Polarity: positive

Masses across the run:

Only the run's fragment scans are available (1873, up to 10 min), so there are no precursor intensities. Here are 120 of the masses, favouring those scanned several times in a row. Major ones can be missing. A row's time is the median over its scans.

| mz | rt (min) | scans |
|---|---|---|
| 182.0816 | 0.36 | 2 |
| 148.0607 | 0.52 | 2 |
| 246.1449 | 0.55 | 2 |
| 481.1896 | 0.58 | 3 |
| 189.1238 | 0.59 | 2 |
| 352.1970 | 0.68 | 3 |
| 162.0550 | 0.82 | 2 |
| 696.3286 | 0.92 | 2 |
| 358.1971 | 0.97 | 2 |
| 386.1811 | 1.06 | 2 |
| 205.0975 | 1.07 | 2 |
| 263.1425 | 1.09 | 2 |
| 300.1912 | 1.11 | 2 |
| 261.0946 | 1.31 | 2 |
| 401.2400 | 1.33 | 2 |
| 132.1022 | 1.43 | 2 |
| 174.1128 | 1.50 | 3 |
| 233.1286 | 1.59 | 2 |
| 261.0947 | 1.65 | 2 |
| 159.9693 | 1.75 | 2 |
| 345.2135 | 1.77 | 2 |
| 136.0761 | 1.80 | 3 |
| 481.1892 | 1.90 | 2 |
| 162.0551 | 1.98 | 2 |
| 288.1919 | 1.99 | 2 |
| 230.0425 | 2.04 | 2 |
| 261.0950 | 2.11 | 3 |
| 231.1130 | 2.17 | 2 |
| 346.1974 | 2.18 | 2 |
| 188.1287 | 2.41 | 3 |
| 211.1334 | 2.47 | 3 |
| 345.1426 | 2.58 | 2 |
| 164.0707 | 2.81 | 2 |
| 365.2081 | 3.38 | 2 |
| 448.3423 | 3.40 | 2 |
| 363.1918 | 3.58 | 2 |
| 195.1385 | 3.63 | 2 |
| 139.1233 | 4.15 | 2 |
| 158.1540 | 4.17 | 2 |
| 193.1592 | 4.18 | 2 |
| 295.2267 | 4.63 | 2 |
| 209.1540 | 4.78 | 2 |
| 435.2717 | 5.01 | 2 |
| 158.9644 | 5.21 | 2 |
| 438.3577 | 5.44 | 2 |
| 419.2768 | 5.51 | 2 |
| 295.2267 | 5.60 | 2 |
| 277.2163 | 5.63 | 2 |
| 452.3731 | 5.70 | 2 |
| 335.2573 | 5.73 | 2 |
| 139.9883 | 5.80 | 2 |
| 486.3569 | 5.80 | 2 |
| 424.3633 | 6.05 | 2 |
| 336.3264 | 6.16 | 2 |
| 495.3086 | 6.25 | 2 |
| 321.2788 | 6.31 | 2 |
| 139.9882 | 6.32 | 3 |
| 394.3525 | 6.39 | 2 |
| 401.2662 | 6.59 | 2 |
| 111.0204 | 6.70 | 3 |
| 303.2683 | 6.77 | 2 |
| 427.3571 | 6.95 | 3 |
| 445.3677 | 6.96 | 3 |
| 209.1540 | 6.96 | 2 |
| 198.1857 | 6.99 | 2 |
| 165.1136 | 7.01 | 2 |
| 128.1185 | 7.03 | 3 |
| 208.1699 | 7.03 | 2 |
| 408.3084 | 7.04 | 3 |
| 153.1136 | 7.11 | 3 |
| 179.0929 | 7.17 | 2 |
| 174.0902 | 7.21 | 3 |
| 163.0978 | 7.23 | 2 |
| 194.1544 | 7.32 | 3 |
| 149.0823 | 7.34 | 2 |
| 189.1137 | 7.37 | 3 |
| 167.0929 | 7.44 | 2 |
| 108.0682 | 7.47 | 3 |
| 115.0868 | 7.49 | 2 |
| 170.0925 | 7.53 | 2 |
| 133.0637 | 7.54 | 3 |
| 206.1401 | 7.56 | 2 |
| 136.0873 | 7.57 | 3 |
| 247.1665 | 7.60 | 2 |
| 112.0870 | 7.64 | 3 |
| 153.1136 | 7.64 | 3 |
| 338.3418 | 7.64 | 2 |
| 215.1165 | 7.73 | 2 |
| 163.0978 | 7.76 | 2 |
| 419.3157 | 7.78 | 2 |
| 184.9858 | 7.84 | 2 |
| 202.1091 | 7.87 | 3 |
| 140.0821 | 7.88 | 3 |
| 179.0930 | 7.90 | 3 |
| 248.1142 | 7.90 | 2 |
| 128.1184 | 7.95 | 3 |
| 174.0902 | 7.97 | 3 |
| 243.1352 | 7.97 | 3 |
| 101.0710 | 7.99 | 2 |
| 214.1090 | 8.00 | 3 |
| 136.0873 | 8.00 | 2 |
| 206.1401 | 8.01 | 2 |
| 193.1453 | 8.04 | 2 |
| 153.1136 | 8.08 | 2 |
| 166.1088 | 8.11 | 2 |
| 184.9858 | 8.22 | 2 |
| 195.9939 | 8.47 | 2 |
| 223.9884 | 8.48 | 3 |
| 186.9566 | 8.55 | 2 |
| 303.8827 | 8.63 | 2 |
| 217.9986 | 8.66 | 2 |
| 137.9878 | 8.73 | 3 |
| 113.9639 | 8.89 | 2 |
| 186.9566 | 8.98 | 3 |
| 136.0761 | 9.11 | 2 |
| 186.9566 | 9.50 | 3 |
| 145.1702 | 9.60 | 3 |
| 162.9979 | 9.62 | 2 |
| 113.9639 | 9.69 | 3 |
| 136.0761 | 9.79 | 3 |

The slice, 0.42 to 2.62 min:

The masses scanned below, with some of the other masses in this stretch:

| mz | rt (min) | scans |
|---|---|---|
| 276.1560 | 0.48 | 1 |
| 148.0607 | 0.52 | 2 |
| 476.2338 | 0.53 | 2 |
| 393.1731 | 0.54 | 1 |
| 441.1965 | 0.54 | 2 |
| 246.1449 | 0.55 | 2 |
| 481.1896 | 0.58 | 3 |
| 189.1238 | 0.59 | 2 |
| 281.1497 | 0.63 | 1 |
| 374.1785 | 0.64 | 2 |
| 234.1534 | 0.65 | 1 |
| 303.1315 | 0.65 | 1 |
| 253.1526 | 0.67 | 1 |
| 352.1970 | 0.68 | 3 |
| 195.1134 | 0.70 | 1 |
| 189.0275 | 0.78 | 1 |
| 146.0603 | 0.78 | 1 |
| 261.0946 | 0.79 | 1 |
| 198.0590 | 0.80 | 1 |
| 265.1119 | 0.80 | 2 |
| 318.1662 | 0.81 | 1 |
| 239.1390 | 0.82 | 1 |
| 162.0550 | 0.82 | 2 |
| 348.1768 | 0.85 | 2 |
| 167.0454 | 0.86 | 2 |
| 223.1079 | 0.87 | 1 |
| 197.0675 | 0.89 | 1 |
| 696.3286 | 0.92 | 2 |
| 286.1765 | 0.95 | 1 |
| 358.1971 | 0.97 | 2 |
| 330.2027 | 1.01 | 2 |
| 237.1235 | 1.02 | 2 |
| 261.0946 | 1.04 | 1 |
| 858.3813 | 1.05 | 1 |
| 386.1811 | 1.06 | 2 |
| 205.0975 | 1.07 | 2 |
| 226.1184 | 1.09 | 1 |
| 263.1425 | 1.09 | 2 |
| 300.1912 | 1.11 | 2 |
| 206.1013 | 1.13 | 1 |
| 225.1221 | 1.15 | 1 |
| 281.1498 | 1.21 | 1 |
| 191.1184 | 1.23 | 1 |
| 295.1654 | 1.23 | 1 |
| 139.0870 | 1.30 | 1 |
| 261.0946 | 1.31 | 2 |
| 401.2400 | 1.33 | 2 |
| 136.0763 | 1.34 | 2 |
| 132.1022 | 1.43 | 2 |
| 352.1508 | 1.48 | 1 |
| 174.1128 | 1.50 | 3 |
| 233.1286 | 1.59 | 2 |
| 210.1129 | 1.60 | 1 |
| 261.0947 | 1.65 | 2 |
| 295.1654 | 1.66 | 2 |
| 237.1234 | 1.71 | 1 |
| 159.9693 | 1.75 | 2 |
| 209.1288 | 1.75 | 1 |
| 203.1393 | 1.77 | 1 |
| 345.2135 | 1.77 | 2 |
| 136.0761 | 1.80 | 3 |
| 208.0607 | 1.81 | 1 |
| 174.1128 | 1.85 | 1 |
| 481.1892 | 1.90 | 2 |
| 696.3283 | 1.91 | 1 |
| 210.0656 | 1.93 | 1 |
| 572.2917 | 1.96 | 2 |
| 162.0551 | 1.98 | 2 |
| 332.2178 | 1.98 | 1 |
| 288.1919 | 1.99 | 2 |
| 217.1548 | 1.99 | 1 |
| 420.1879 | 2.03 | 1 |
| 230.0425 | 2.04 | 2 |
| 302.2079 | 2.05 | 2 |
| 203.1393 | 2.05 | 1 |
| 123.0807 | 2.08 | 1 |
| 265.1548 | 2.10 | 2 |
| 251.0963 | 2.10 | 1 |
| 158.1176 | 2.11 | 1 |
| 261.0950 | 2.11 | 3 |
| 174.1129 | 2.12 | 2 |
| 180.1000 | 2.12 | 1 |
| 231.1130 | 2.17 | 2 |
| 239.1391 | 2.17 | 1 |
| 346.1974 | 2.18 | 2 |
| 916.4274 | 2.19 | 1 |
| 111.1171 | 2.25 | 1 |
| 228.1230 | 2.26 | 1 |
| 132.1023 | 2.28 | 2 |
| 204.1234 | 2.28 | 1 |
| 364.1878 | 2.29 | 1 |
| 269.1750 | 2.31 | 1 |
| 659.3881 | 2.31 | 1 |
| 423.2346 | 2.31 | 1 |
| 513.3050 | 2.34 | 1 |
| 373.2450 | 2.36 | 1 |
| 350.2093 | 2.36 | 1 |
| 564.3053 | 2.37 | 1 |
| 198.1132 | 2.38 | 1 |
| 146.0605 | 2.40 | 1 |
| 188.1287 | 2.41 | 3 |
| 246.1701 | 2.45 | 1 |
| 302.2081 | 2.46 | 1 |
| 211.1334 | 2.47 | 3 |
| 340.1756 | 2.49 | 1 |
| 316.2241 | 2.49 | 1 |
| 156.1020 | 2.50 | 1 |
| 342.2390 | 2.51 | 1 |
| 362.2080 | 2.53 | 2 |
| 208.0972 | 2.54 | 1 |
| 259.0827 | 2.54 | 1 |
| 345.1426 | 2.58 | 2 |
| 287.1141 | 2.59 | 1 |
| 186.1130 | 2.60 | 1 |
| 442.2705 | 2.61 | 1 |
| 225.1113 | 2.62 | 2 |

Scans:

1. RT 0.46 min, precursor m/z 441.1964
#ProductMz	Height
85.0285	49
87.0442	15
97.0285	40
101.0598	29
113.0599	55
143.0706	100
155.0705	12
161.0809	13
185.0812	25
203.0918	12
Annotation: The ion is C18H33O12+.
Annotated peaks: 85.0285: C4H5O2+; 87.0442: C4H7O2+; 97.0285: C5H5O2+; 101.0598: C5H9O2+; 113.0599: C6H9O2+; 143.0706: C7H11O3+; 155.0705: C8H11O3+; 161.0809: C7H13O4+; 185.0812: C9H13O4+; 203.0918: C9H15O5+

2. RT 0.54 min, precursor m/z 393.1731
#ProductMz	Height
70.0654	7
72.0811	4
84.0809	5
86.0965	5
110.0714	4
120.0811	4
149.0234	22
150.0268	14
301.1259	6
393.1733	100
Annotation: Low-mass fragments fit 120.0811 C8H10N+, 110.0714 C5H8N3+, 86.0965 C5H12N+, 84.0809 C5H10N+, 72.0811 C4H10N+, 70.0654 C4H8N+. Commonly read as 120.0811 (phenylalanine immonium), 110.0714 (histidine immonium), 86.0965 (leucine or isoleucine immonium), though other structures fit. No confident formula. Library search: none.

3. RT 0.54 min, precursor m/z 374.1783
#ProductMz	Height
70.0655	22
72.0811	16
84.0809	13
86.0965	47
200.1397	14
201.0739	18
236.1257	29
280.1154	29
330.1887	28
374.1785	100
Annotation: C15H29NNaO8+; most likely C15H29NO8 as [M+Na]+. No structure assigned. Another ion of the same compound would help confirm this.
Annotated peaks: 70.0655: C4H8N+; 72.0811: C4H10N+; 84.0809: C5H10N+; 86.0965: C5H12N+; 201.0739: C7H14NaO5+; 236.1257: C11H19NNaO3+; 330.1887: C14H29NNaO6+ loss of CO2; 374.1785: precursor

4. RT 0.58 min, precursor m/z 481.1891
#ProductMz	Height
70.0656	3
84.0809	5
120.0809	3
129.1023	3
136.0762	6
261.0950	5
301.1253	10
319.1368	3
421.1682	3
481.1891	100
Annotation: Neutral losses: C2H4O2 to 421.1682, C6H10O5 to 319.1368, C6H12O6 to 301.1253. Low-mass fragments fit 136.0762 C8H10NO+, 129.1023 C6H13N2O+, 120.0809 C8H10N+, 84.0809 C5H10N+, 70.0656 C4H8N+. Commonly read as 136.0762 (tyrosine immonium), 120.0809 (phenylalanine immonium), 84.0809 (lysine or pipecolate immonium), though other structures fit. No confident formula. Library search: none.

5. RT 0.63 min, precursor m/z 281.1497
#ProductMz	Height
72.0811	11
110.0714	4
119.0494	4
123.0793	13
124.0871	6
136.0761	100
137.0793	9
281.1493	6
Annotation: [M+H]+ of Tyrosyl-Valine (C14H20N2O4); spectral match. CC(C)C(NC(=O)C(N)Cc1ccc(O)cc1)C(=O)O.
Annotated peaks: 72.0811: C4H10N+ valine immonium; 119.0494: C8H7O+; 136.0761: C8H10NO+ tyrosine immonium; 281.1493: precursor

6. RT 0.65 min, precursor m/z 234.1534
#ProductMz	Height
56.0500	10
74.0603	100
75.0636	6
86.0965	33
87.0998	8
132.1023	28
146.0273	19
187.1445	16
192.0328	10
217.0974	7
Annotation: C10H21N2O4+; most likely C10H20N2O4 as [M+H]+. No structure assigned. The selected precursor is its M+1 isotope peak.

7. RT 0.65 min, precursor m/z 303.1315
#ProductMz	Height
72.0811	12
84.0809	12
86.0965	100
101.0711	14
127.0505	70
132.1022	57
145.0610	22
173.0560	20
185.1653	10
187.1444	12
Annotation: Appears at about the same time as scan 5, and the two masses fit one molecule, C14H20N2O4, as [M+H]+ there and [M+Na]+ here. That would make the ion C14H20N2NaO4+.
Annotated peaks: 72.0811: C4H10N+; 84.0809: C5H10N+; 86.0965: C5H12N+; 101.0711: C4H9N2O+; 127.0505: C5H7N2O2+; 132.1022: C6H14NO2+; 145.0610: C5H9N2O3+; 173.0560: C6H9N2O4+

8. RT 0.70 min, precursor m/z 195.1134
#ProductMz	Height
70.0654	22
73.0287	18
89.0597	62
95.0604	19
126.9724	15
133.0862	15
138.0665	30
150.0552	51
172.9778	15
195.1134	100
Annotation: Ion formula probably C10H15N2O2+.
Annotated peaks: 70.0654: C4H8N+; 73.0287: C3H5O2+; 95.0604: C5H7N2+; 150.0552: C8H8NO2+ loss of C2H7N; 195.1134: precursor

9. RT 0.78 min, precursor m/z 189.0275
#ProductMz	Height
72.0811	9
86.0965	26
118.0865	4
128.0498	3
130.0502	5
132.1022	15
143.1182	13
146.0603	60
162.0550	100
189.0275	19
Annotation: Ion formula probably C7H6N2NaO3+. Another ion of the same compound would help confirm this. Some main peaks are unassigned, so the spectrum may be mixed.

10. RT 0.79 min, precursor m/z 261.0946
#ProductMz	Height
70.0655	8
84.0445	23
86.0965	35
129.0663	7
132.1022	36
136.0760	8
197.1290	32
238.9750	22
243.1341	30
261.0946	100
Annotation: Low-mass fragments fit 136.0760 C8H10NO+, 129.0663 C5H9N2O2+, 86.0965 C5H12N+, 84.0445 C4H6NO+, 70.0655 C4H8N+. Commonly read as 136.0760 (tyrosine immonium), 86.0965 (leucine or isoleucine immonium), 84.0445 (glutamate or glutamine fragment), though other structures fit. No confident formula. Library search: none.

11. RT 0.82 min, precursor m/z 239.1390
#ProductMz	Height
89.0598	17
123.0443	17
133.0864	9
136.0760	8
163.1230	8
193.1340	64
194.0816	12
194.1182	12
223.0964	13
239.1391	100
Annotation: Likely NCCCNC(Cc1ccc(O)cc1)C(=O)O (C12H18N2O3, [M+H]+).
Annotated peaks: 123.0443: C7H7O2+; 136.0760: C8H10NO+ tyrosine immonium; 163.1230: C10H15N2+ loss of C2H4O3; 193.1340: C11H17N2O+ loss of CH2O2; 194.0816: C10H12NO3+ loss of C2H7N; 194.1182: C11H16NO2+ loss of CH3NO; 239.1391: precursor
Chance of each structure: NCCCNC(Cc1ccc(O)cc1)C(=O)O as [M+H]+ (0.87); 2-(cyclopropylamino)-3-(4-hydroxyphenyl)propanoic acid, O=C(O)C(Cc1ccc(O)cc1)NC1CC1 as [M+NH4]+ (0.04); not listed (0.09)

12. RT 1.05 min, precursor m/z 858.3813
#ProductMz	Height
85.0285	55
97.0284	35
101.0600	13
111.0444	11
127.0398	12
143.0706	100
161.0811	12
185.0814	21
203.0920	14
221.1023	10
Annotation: Ion formula probably C33H64NO24+.
Annotated peaks: 85.0285: C4H5O2+; 97.0284: C5H5O2+; 101.0600: C5H9O2+; 111.0444: C6H7O2+; 127.0398: C6H7O3+; 143.0706: C7H11O3+; 161.0811: C7H13O4+; 185.0814: C9H13O4+; 203.0920: C9H15O5+; 221.1023: C9H17O6+

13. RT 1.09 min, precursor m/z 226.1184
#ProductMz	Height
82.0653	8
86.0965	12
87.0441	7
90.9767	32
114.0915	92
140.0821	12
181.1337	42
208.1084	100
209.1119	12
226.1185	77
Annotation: C10H16N3O3+; most likely C10H15N3O3 as [M+H]+. No structure assigned.
Annotated peaks: 82.0653: C5H8N+; 86.0965: C5H12N+; 87.0441: C4H7O2+; 114.0915: C6H12NO+; 140.0821: C6H10N3O+ loss of C4H6O2; 208.1084: C10H14N3O2+ loss of H2O; 226.1185: precursor

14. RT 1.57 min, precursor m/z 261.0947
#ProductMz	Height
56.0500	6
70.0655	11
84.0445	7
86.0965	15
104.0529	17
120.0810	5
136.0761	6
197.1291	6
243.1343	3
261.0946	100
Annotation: Low-mass fragments fit 136.0761 C8H10NO+, 86.0965 C5H12N+, 84.0445 C4H6NO+, 70.0655 C4H8N+, 56.0500 C3H6N+. Commonly read as 136.0761 (tyrosine immonium), 86.0965 (leucine or isoleucine immonium), 84.0445 (glutamate or glutamine fragment), though other structures fit. No confident formula. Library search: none.

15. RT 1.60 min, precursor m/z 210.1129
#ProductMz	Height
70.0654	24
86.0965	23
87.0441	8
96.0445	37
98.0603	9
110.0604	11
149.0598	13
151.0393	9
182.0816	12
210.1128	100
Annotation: The ion is C11H16NO3+.
Annotated peaks: 70.0654: C4H8N+; 86.0965: C5H12N+; 87.0441: C4H7O2+; 96.0445: C5H6NO+; 98.0603: C5H8NO+; 110.0604: C6H8NO+; 149.0598: C9H9O2+ loss of C2H7NO; 151.0393: C8H7O3+ loss of C3H9N; 182.0816: C9H12NO3+ loss of C2H4; 210.1128: precursor
Chance of each structure for C11H15NO3 [M+H]+: N,N-bis(2-hydroxyethyl)benzamide, O=C(c1ccccc1)N(CCO)CCO (0.26); not listed (0.74)

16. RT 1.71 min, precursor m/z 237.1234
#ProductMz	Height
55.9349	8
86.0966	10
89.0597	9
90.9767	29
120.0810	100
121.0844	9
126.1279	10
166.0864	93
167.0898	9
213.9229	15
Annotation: The ion is C12H17N2O3+.
Annotated peaks: 86.0966: C5H12N+; 120.0810: C8H10N+; 166.0864: C9H12NO2+ loss of C3H5NO
Chance of each structure for C12H16N2O3 [M+H]+: Ala-phe, CC(N)C(=O)NC(Cc1ccccc1)C(=O)O (0.29); 2-(ethylcarbamoylamino)-3-phenylpropanoic acid, CCNC(=O)NC(Cc1ccccc1)C(=O)O (0.08); beta-Ala-Phe, NCCC(=O)NC(Cc1ccccc1)C(=O)O (0.03); not listed (0.60)

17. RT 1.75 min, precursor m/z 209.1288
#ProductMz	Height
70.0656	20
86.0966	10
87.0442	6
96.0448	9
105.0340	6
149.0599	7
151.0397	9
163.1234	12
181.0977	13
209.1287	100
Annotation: The ion is C11H17N2O2+.
Annotated peaks: 70.0656: C4H8N+; 86.0966: C5H12N+; 87.0442: C4H7O2+; 96.0448: C5H6NO+; 105.0340: C7H5O+; 149.0599: C9H9O2+ loss of C2H8N2; 163.1234: C10H15N2+ loss of CH2O2; 181.0977: C9H13N2O2+ loss of C2H4; 209.1287: precursor

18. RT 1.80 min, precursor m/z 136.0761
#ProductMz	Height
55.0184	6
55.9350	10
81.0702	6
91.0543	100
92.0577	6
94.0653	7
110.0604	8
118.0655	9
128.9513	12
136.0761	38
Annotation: The ion is C8H10NO+.
Annotated peaks: 55.0184: C3H3O+ loss of C5H7N; 81.0702: C6H9+ loss of C2HNO; 91.0543: C7H7+ loss of CH3NO; 94.0653: C6H8N+ loss of C2H2O; 110.0604: C6H8NO+ loss of C2H2; 118.0655: C8H8N+ loss of H2O; 136.0761: precursor

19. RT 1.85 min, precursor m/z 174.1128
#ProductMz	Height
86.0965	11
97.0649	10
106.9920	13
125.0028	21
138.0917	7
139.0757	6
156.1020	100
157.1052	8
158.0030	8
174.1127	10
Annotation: C8H16NO3+; most likely C8H15NO3 as [M+H]+. No structure assigned.
Annotated peaks: 86.0965: C5H12N+ loss of C3H4O3; 97.0649: C6H9O+ loss of C2H7NO2; 138.0917: C8H12NO+ loss of 2 H2O; 139.0757: C8H11O2+ loss of H2O + NH3; 156.1020: C8H14NO2+ loss of H2O; 174.1127: precursor
Chance of each structure for C8H15NO3 [M+H]+: 8-amino-3-oxooctanoic acid, NCCCCCC(=O)CC(=O)O (0.10); not listed (0.90)

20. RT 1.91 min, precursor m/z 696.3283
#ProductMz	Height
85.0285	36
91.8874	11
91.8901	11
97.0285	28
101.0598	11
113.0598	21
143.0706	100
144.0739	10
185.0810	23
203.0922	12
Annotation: C27H54NO19+; most likely C27H50O19 as [M+NH4]+. No structure assigned.
Annotated peaks: 85.0285: C4H5O2+; 97.0285: C5H5O2+; 101.0598: C5H9O2+; 113.0598: C6H9O2+; 143.0706: C7H11O3+; 185.0810: C9H13O4+; 203.0922: C9H15O5+

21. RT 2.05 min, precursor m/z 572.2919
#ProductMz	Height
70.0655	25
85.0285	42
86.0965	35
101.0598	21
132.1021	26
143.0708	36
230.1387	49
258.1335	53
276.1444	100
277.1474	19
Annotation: Ion formula probably C24H46NO14+.
Annotated peaks: 70.0655: C4H8N+; 85.0285: C4H5O2+; 86.0965: C5H12N+; 101.0598: C5H9O2+; 132.1021: C6H14NO2+; 143.0708: C7H11O3+; 230.1387: C11H20NO4+; 258.1335: C12H20NO5+; 276.1444: C12H22NO6+

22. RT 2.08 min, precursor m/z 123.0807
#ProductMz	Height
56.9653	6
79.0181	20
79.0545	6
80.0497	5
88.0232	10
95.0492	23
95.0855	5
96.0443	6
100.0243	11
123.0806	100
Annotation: C8H11O+; most likely C8H10O as [M+H]+. No structure assigned.
Annotated peaks: 79.0181: C5H3O+ loss of C3H8; 79.0545: C6H7+ loss of C2H4O; 95.0492: C6H7O+ loss of C2H4; 95.0855: C7H11+ loss of CO; 123.0806: precursor

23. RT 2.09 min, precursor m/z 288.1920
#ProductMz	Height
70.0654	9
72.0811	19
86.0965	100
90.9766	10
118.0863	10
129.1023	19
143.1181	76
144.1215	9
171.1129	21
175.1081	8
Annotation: C13H26N3O4+; most likely C13H25N3O4 as [M+H]+. No structure assigned.
Annotated peaks: 70.0654: C4H8N+; 72.0811: C4H10N+; 86.0965: C5H12N+; 118.0863: C5H12NO2+; 129.1023: C6H13N2O+; 143.1181: C7H15N2O+; 171.1129: C8H15N2O2+; 175.1081: C7H15N2O3+
Chance of each structure for C13H25N3O4 [M+H]+: Gly-Ile-Val, CCC(C)C(NC(=O)CN)C(=O)NC(C(=O)O)C(C)C (0.23); Gly-Leu-Val, CC(C)CC(NC(=O)CN)C(=O)NC(C(=O)O)C(C)C (0.07); not listed (0.70)

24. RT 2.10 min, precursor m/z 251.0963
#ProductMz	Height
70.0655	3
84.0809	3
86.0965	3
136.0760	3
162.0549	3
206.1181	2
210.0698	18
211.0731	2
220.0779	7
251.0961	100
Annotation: The ion is C11H15N4OS+. A better scan would help confirm this.
Annotated peaks: 70.0655: C4H8N+; 84.0809: C5H10N+; 86.0965: C5H12N+; 136.0760: C8H10NO+; 210.0698: C9H12N3OS+ loss of C2H3N; 220.0779: C10H12N4S+•; 251.0961: precursor

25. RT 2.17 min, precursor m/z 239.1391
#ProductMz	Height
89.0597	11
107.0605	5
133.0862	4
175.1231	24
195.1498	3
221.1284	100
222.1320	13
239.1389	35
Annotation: C12H19N2O3+; most likely C12H18N2O3 as [M+H]+. No structure assigned. Class: Carboxylic acids and derivatives.
Annotated peaks: 107.0605: C6H7N2+; 175.1231: C11H15N2+ loss of CH2O2 + H2O; 221.1284: C12H17N2O2+ loss of H2O; 239.1389: precursor

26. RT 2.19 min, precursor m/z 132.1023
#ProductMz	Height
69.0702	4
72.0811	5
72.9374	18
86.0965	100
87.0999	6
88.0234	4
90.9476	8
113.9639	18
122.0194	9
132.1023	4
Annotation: C6H14NO2+; most likely C6H13NO2 as [M+H]+. No structure assigned. Class: Carboxylic acids and derivatives.
Annotated peaks: 69.0702: C5H9+ loss of CH5NO2; 72.0811: C4H10N+ loss of C2H4O2; 86.0965: C5H12N+ loss of CH2O2; 132.1023: precursor
Chance of each structure for C6H13NO2 [M+H]+: Leucine, CC(C)CC(N)C(=O)O (0.29); Isoleucine, CCC(C)C(N)C(=O)O (0.12); Norleucine, CCCCC(N)C(=O)O (0.05); not listed (0.54)

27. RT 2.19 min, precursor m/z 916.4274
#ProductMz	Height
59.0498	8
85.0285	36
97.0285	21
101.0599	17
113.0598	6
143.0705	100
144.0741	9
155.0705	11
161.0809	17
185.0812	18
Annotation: Low-mass fragments fit 161.0809 C7H13O4+, 155.0705 C8H11O3+, 143.0705 C7H11O3+, 113.0598 C6H9O2+, 101.0599 C5H9O2+, 97.0285 C5H5O2+, 85.0285 C4H5O2+, 59.0498 C3H7O+. No confident formula. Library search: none.

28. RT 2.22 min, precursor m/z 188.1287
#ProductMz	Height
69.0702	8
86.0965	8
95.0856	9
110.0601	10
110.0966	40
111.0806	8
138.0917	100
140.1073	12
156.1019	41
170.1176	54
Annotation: C9H18NO3+; most likely C9H17NO3 as [M+H]+. No structure assigned.
Annotated peaks: 69.0702: C5H9+; 86.0965: C5H12N+; 95.0856: C7H11+ loss of C2H7NO3; 110.0601: C6H8NO+; 110.0966: C7H12N+ loss of C2H6O3; 111.0806: C7H11O+ loss of C2H7NO2; 138.0917: C8H12NO+; 140.1073: C8H14NO+ loss of CH4O2; 156.1019: C8H14NO2+ loss of CH4O; 170.1176: C9H16NO2+ loss of H2O

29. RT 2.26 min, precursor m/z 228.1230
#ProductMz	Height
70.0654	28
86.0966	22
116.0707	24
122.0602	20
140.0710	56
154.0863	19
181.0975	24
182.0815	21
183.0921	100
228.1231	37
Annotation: C11H18NO4+; most likely C11H17NO4 as [M+H]+. No structure assigned.
Annotated peaks: 70.0654: C4H8N+; 86.0966: C5H12N+; 116.0707: C5H10NO2+; 122.0602: C7H8NO+; 140.0710: C7H10NO2+ loss of C4H8O2; 154.0863: C8H12NO2+ loss of C3H6O2; 182.0815: C9H12NO3+ loss of C2H6O; 228.1231: precursor

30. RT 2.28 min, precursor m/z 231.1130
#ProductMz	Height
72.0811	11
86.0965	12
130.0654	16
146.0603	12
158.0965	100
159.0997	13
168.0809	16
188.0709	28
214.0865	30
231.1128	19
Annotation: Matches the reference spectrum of Tetrahydroharman-3-carboxylic acid. Formula C13H14N2O2, ion [M+H]+, structure CC1NC(C(=O)O)Cc2c1[nH]c1ccccc21. (Harmala alkaloids).
Annotated peaks: 130.0654: C9H8N+ indolylmethyl (quinolinium); 146.0603: C9H8NO+ loss of C4H7NO; 158.0965: C11H12N+ loss of C2H3NO2; 168.0809: C12H10N+ loss of CH5NO2; 188.0709: C11H10NO2+ loss of C2H5N; 214.0865: C13H12NO2+ loss of NH3; 231.1128: precursor

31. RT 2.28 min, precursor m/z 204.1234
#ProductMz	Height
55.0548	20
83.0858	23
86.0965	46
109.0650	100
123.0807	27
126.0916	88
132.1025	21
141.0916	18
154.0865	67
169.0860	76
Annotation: The ion is C9H18NO4+.
Annotated peaks: 55.0548: C4H7+; 83.0858: C6H11+; 86.0965: C5H12N+; 109.0650: C7H9O+; 123.0807: C8H11O+; 126.0916: C7H12NO+ loss of C2H6O3; 132.1025: C6H14NO2+ loss of C3H4O2; 141.0916: C8H13O2+ loss of CH5NO2; 154.0865: C8H12NO2+; 169.0860: C9H13O3+ loss of H2O + NH3

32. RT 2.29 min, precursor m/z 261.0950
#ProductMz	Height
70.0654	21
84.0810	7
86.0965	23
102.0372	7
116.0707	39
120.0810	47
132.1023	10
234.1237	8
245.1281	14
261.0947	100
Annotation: Low-mass fragments fit 116.0707 C5H10NO2+, 86.0965 C5H12N+, 84.0810 C5H10N+, 70.0654 C4H8N+. Commonly read as 86.0965 (leucine or isoleucine immonium), 84.0810 (lysine or pipecolate immonium), 70.0654 (proline immonium), though other structures fit. No confident formula. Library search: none.

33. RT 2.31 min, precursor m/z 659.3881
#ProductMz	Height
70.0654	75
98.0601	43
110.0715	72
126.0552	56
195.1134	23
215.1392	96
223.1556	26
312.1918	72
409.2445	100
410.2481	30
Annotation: [M+H]+ of C32H50N8O7; a weak lead is CC(C)CC(NC(=O)C(N)Cc1cnc[nH]1)C(=O)N1CCCC1C(=O)N1CCCC1C(=O)N1CCCC1C(=O)NC(C(=O)O)C(C)C or something close to it. Class: Polypeptides.
Annotated peaks: 70.0654: C4H8N+; 98.0601: C5H8NO+; 110.0715: C5H8N3+; 126.0552: C6H8NO2+; 195.1134: C10H15N2O2+; 215.1392: C10H19N2O3+; 223.1556: C11H19N4O+; 312.1918: C15H26N3O4+; 409.2445: C20H33N4O5+
Chance of each structure for C32H50N8O7 [M+H]+: CC(C)CC(NC(=O)C(N)Cc1cnc[nH]1)C(=O)N1CCCC1C(=O)N1CCCC1C(=O)N1CCCC1C(=O)NC(C(=O)O)C(C)C (0.21); CCC(C)C(NC(=O)C(N)Cc1cnc[nH]1)C(=O)N1CCCC1C(=O)N1CCCC1C(=O)N1CCCC1C(=O)NC(C(=O)O)C(C)C (in silico) (0.10); not listed (0.69)

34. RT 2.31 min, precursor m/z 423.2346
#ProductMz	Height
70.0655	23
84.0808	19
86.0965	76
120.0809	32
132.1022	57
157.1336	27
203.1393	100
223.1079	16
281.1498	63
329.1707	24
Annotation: Low-mass fragments fit 157.1336 C8H17N2O+, 132.1022 C6H14NO2+, 120.0809 C8H10N+, 86.0965 C5H12N+, 84.0808 C5H10N+, 70.0655 C4H8N+. Commonly read as 120.0809 (phenylalanine immonium), 86.0965 (leucine or isoleucine immonium), 84.0808 (lysine or pipecolate immonium), though other structures fit. Formula candidates: C18H35N2O9+, score 0.08. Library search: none.

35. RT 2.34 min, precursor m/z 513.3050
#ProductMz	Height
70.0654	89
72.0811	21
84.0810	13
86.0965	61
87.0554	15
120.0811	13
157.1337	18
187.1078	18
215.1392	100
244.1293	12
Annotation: C23H41N6O7+; most likely C23H40N6O7 as [M+H]+. No structure assigned.
Annotated peaks: 70.0654: C4H8N+; 72.0811: C4H10N+; 84.0810: C5H10N+; 86.0965: C5H12N+; 87.0554: C3H7N2O+; 120.0811: C8H10N+; 157.1337: C8H17N2O+; 187.1078: C8H15N2O3+; 215.1392: C10H19N2O3+; 244.1293: C10H18N3O4+

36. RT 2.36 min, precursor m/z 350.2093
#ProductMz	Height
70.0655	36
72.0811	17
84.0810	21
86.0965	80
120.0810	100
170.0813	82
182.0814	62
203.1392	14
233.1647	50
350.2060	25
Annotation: C18H28N3O4+; most likely C18H27N3O4 as [M+H]+. No structure assigned.
Annotated peaks: 70.0655: C4H8N+; 72.0811: C4H10N+; 84.0810: C5H10N+; 86.0965: C5H12N+; 120.0810: C8H10N+; 170.0813: C8H12NO3+; 182.0814: C9H12NO3+; 203.1392: C9H19N2O3+; 233.1647: C14H21N2O+; 350.2060: precursor
Chance of each structure for C18H27N3O4 [M+H]+: Leu-Ala-Phe, CC(C)CC(N)C(=O)NC(C)C(=O)NC(Cc1ccccc1)C(=O)O (0.10); Ile-Ala-Phe, CCC(C)C(N)C(=O)NC(C)C(=O)NC(Cc1ccccc1)C(=O)O (0.03); not listed (0.87)

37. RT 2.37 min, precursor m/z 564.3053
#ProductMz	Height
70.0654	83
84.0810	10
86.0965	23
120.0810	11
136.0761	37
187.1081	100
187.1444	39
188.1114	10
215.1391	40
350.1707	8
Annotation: Low-mass fragments fit 136.0761 C8H10NO+, 120.0810 C8H10N+, 86.0965 C5H12N+, 84.0810 C5H10N+, 70.0654 C4H8N+. Commonly read as 136.0761 (tyrosine immonium), 86.0965 (leucine or isoleucine immonium), 70.0654 (proline immonium), though other structures fit. No confident formula. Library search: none.

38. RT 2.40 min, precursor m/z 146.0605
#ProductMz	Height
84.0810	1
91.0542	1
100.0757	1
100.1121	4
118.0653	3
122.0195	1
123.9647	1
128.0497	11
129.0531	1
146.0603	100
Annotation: The ion is C9H8NO+.
Annotated peaks: 91.0542: C7H7+ loss of C2HNO; 118.0653: C8H8N+ loss of CO; 128.0497: C9H6N+ loss of H2O; 146.0603: precursor

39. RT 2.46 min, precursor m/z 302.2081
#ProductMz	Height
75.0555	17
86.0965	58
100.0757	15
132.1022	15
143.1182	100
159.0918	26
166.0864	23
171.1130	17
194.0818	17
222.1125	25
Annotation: C14H28N3O4+; most likely C14H27N3O4 as [M+H]+. No structure assigned.
Annotated peaks: 75.0555: C2H7N2O+; 86.0965: C5H12N+; 100.0757: C5H10NO+; 132.1022: C6H14NO2+; 143.1182: C7H15N2O+; 159.0918: C10H11N2+; 166.0864: C9H12NO2+; 171.1130: C8H15N2O2+
Chance of each structure for C14H27N3O4 [M+H]+: Gly-Ile-Ile, CCC(C)C(NC(=O)C(NC(=O)CN)C(C)CC)C(=O)O (0.14); not listed (0.86)

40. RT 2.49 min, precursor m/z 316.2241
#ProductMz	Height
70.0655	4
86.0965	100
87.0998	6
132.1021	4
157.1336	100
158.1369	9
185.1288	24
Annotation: C15H30N3O4+; most likely C15H29N3O4 as [M+H]+. No structure assigned.
Annotated peaks: 86.0965: C5H12N+; 132.1021: C6H14NO2+; 157.1336: C8H17N2O+; 185.1288: C9H17N2O2+
Chance of each structure for C15H29N3O4 [M+H]+: Ala-Ile-Ile, CCC(C)C(NC(=O)C(NC(=O)C(C)N)C(C)CC)C(=O)O (0.08); Ala-Ile-Leu, CCC(C)C(NC(=O)C(C)N)C(=O)NC(CC(C)C)C(=O)O (0.06); Ala-Leu-Ile, CCC(C)C(NC(=O)C(CC(C)C)NC(=O)C(C)N)C(=O)O (0.05); Ala-Leu-Leu, CC(C)CC(NC(=O)C(CC(C)C)NC(=O)C(C)N)C(=O)O (0.03); not listed (0.78)

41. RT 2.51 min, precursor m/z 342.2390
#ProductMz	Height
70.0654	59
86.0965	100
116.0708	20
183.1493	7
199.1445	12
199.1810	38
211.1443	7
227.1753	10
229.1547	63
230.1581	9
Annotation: [M+H]+ of C17H31N3O4. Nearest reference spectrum diprotin A, CCC(C)C(N)C(=O)N1CCCC1C(=O)NC(C(=O)O)C(C)CC; the fit is partial, so an isomer is as likely.
Annotated peaks: 70.0654: C4H8N+; 86.0965: C5H12N+; 116.0708: C5H10NO2+; 183.1493: C10H19N2O+; 211.1443: C11H19N2O2+; 229.1547: C11H21N2O3+

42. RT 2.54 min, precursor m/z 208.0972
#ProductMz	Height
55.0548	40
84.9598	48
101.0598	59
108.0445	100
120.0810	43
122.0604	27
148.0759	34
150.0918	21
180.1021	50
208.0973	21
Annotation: The ion is C11H14NO3+.
Annotated peaks: 55.0548: C4H7+; 101.0598: C5H9O2+; 108.0445: C6H6NO+; 120.0810: C8H10N+ loss of C3H4O3; 122.0604: C7H8NO+ loss of C4H6O2; 148.0759: C9H10NO+ loss of C2H4O2; 150.0918: C9H12NO+ loss of C2H2O2; 180.1021: C10H14NO2+ loss of CO; 208.0973: precursor

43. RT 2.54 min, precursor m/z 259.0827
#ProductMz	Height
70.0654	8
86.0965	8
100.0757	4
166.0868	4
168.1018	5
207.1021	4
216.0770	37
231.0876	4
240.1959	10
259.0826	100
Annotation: Ion formula probably C12H11N4O3+. This spectrum alone may not be enough to confirm it.

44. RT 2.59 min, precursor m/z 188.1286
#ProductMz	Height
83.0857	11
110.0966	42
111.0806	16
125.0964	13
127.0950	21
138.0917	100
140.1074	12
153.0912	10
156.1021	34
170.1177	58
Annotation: C9H18NO3+; most likely C9H17NO3 as [M+H]+. No structure assigned.
Annotated peaks: 83.0857: C6H11+; 110.0966: C7H12N+ loss of C2H6O3; 111.0806: C7H11O+ loss of C2H7NO2; 125.0964: C8H13O+ loss of CH5NO2; 138.0917: C8H12NO+; 140.1074: C8H14NO+ loss of CH4O2; 153.0912: C9H13O2+ loss of H2O + NH3; 156.1021: C8H14NO2+ loss of CH4O; 170.1177: C9H16NO2+ loss of H2O

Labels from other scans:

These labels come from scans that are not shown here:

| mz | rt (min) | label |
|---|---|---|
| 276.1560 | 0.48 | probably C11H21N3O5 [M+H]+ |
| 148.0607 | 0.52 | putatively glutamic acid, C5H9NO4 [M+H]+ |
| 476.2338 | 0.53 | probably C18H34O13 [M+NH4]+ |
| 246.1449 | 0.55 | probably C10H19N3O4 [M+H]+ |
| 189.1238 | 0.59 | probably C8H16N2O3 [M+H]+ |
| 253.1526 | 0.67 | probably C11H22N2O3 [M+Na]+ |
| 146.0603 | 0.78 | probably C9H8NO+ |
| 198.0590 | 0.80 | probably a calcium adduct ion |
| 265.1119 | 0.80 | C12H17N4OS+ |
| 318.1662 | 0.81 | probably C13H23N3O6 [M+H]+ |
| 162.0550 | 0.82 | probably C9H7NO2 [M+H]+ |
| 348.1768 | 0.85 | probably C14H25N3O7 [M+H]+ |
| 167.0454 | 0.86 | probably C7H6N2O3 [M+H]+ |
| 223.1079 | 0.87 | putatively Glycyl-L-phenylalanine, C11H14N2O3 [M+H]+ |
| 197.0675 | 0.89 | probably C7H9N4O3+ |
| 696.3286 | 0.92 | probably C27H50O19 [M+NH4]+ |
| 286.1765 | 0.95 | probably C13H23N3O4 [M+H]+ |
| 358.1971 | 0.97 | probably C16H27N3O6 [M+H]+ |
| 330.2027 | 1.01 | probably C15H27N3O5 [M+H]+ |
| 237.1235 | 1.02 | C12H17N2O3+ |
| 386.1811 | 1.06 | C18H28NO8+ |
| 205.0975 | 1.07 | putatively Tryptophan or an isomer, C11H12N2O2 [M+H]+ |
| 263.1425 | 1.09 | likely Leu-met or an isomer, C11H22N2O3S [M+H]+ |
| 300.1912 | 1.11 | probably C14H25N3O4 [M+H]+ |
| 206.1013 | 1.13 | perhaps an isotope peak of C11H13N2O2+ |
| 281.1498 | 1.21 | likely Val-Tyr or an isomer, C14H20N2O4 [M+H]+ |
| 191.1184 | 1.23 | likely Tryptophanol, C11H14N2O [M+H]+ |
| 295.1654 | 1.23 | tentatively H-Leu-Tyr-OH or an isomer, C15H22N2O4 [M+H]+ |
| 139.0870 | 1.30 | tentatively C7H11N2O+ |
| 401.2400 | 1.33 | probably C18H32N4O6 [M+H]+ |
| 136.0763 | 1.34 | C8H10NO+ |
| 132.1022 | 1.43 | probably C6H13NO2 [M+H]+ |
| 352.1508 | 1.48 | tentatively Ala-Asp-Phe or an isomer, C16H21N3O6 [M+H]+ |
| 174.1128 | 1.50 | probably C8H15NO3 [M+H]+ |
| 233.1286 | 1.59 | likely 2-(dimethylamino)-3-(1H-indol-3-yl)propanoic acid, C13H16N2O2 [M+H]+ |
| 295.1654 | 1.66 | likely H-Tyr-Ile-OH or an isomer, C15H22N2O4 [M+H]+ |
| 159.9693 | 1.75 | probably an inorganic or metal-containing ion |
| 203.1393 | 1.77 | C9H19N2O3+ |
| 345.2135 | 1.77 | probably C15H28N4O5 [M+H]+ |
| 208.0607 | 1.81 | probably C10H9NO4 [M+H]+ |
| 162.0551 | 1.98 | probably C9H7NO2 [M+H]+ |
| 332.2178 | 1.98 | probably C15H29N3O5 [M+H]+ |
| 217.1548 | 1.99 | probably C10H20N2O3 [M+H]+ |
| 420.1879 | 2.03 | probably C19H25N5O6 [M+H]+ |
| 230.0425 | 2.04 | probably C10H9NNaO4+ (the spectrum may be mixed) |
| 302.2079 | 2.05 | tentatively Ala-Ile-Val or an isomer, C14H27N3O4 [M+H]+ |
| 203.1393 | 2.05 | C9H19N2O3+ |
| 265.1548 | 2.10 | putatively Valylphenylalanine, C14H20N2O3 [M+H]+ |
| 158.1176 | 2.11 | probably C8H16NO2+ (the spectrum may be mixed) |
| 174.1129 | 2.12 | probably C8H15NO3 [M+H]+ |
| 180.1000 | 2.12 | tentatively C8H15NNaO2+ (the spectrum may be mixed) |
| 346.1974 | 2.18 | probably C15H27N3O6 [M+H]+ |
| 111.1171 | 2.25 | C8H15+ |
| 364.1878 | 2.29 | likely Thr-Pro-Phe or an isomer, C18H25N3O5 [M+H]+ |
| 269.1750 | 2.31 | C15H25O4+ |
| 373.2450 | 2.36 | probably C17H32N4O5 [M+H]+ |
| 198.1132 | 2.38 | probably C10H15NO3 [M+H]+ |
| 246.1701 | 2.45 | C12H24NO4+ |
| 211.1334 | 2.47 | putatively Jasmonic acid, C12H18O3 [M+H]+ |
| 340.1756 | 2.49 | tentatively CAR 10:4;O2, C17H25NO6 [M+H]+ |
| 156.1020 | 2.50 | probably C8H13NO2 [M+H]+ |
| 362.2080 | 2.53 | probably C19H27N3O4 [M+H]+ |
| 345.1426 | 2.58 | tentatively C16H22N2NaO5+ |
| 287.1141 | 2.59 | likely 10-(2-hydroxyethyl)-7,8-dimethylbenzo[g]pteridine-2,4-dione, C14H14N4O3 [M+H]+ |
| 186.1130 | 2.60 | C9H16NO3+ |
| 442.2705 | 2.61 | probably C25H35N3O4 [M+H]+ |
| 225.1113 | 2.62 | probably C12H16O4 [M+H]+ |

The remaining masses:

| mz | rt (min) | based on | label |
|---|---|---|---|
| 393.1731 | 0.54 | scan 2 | unknown |
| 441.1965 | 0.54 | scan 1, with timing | probably [M+H-H2O]+ of the molecule that gives 476.2338 (C18H34O13) |
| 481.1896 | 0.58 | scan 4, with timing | probably [M+Na]+ of the molecule that gives 476.2338 (C18H34O13) |
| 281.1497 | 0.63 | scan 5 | putatively Tyrosyl-Valine, C14H20N2O4 [M+H]+ |
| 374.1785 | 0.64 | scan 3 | probably C15H29NO8 [M+Na]+ |
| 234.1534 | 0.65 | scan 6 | perhaps an isotope peak of C10H21N2O4+ |
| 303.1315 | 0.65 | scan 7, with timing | probably [M+Na]+ of the molecule that gives 281.1497 (putatively Tyrosyl-Valine) |
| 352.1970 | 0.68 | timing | probably [M+H]+ of the molecule that gives 374.1785 (C15H29NO8) |
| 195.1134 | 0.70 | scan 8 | tentatively C10H15N2O2+ |
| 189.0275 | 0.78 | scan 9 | tentatively C7H6N2NaO3+ (the spectrum may be mixed) |
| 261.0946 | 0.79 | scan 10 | unknown |
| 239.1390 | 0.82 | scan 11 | likely NCCCNC(Cc1ccc(O)cc1)C(=O)O, C12H18N2O3 [M+H]+ |
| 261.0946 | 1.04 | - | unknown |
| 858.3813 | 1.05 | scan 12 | tentatively C33H64NO24+ |
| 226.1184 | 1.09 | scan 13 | probably C10H15N3O3 [M+H]+ |
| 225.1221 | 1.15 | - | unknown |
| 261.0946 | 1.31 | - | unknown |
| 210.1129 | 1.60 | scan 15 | C11H16NO3+ |
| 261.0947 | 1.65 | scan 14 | unknown |
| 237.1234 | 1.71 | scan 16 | C12H17N2O3+ |
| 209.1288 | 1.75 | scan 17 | C11H17N2O2+ |
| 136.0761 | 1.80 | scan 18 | C8H10NO+ |
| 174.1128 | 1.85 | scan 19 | probably C8H15NO3 [M+H]+ |
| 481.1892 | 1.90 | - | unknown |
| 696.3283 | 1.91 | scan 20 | probably C27H50O19 [M+NH4]+ |
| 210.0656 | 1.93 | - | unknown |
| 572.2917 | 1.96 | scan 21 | tentatively C24H46NO14+ |
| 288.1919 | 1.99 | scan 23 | probably C13H25N3O4 [M+H]+ |
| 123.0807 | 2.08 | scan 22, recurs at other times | probably C8H10O [M+H]+ (perhaps background, or a peak's tail) |
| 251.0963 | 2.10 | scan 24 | probably C11H15N4OS+ |
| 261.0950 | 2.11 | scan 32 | unknown |
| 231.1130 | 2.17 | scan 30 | putatively Tetrahydroharman-3-carboxylic acid, C13H14N2O2 [M+H]+ |
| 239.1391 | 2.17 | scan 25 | probably C12H18N2O3 [M+H]+ |
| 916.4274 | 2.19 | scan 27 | unknown |
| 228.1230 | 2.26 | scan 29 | probably C11H17NO4 [M+H]+ |
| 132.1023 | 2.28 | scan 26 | probably C6H13NO2 [M+H]+ |
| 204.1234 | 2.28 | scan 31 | C9H18NO4+ |
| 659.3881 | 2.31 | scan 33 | tentatively CC(C)CC(NC(=O)C(N)Cc1cnc[nH]1)C(=O)N1CCCC1C(=O)N1CCCC1C(=O)N1CCCC1C(=O)NC(C(=O)O)C(C)C or an isomer, C32H50N8O7 [M+H]+ |
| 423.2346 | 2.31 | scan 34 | unknown |
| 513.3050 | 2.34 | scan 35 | probably C23H40N6O7 [M+H]+ |
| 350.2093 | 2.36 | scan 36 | probably C18H27N3O4 [M+H]+ |
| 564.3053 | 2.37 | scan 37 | unknown |
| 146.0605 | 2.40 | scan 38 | C9H8NO+ |
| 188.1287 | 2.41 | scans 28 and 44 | probably C9H17NO3 [M+H]+ |
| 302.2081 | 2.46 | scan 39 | probably C14H27N3O4 [M+H]+ |
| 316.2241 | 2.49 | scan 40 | probably C15H29N3O4 [M+H]+ |
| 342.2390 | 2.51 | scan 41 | tentatively diprotin A or an isomer, C17H31N3O4 [M+H]+ |
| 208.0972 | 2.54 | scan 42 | C11H14NO3+ |
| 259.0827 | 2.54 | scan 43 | tentatively C12H11N4O3+ |

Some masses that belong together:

- At 0.53 min, 3 masses probably come from one molecule, C18H34O13: 476.2338 [M+NH4]+, 481.1896 [M+Na]+ and 441.1965 [M+H-H2O]+.
- At 0.63 min, 2 masses probably come from one molecule, putatively Tyrosyl-Valine (C14H20N2O4): 281.1497 [M+H]+ and 303.1315 [M+Na]+.
- At 0.64 min, 2 masses probably come from one molecule, C15H29NO8: 374.1785 [M+Na]+ and 352.1970 [M+H]+.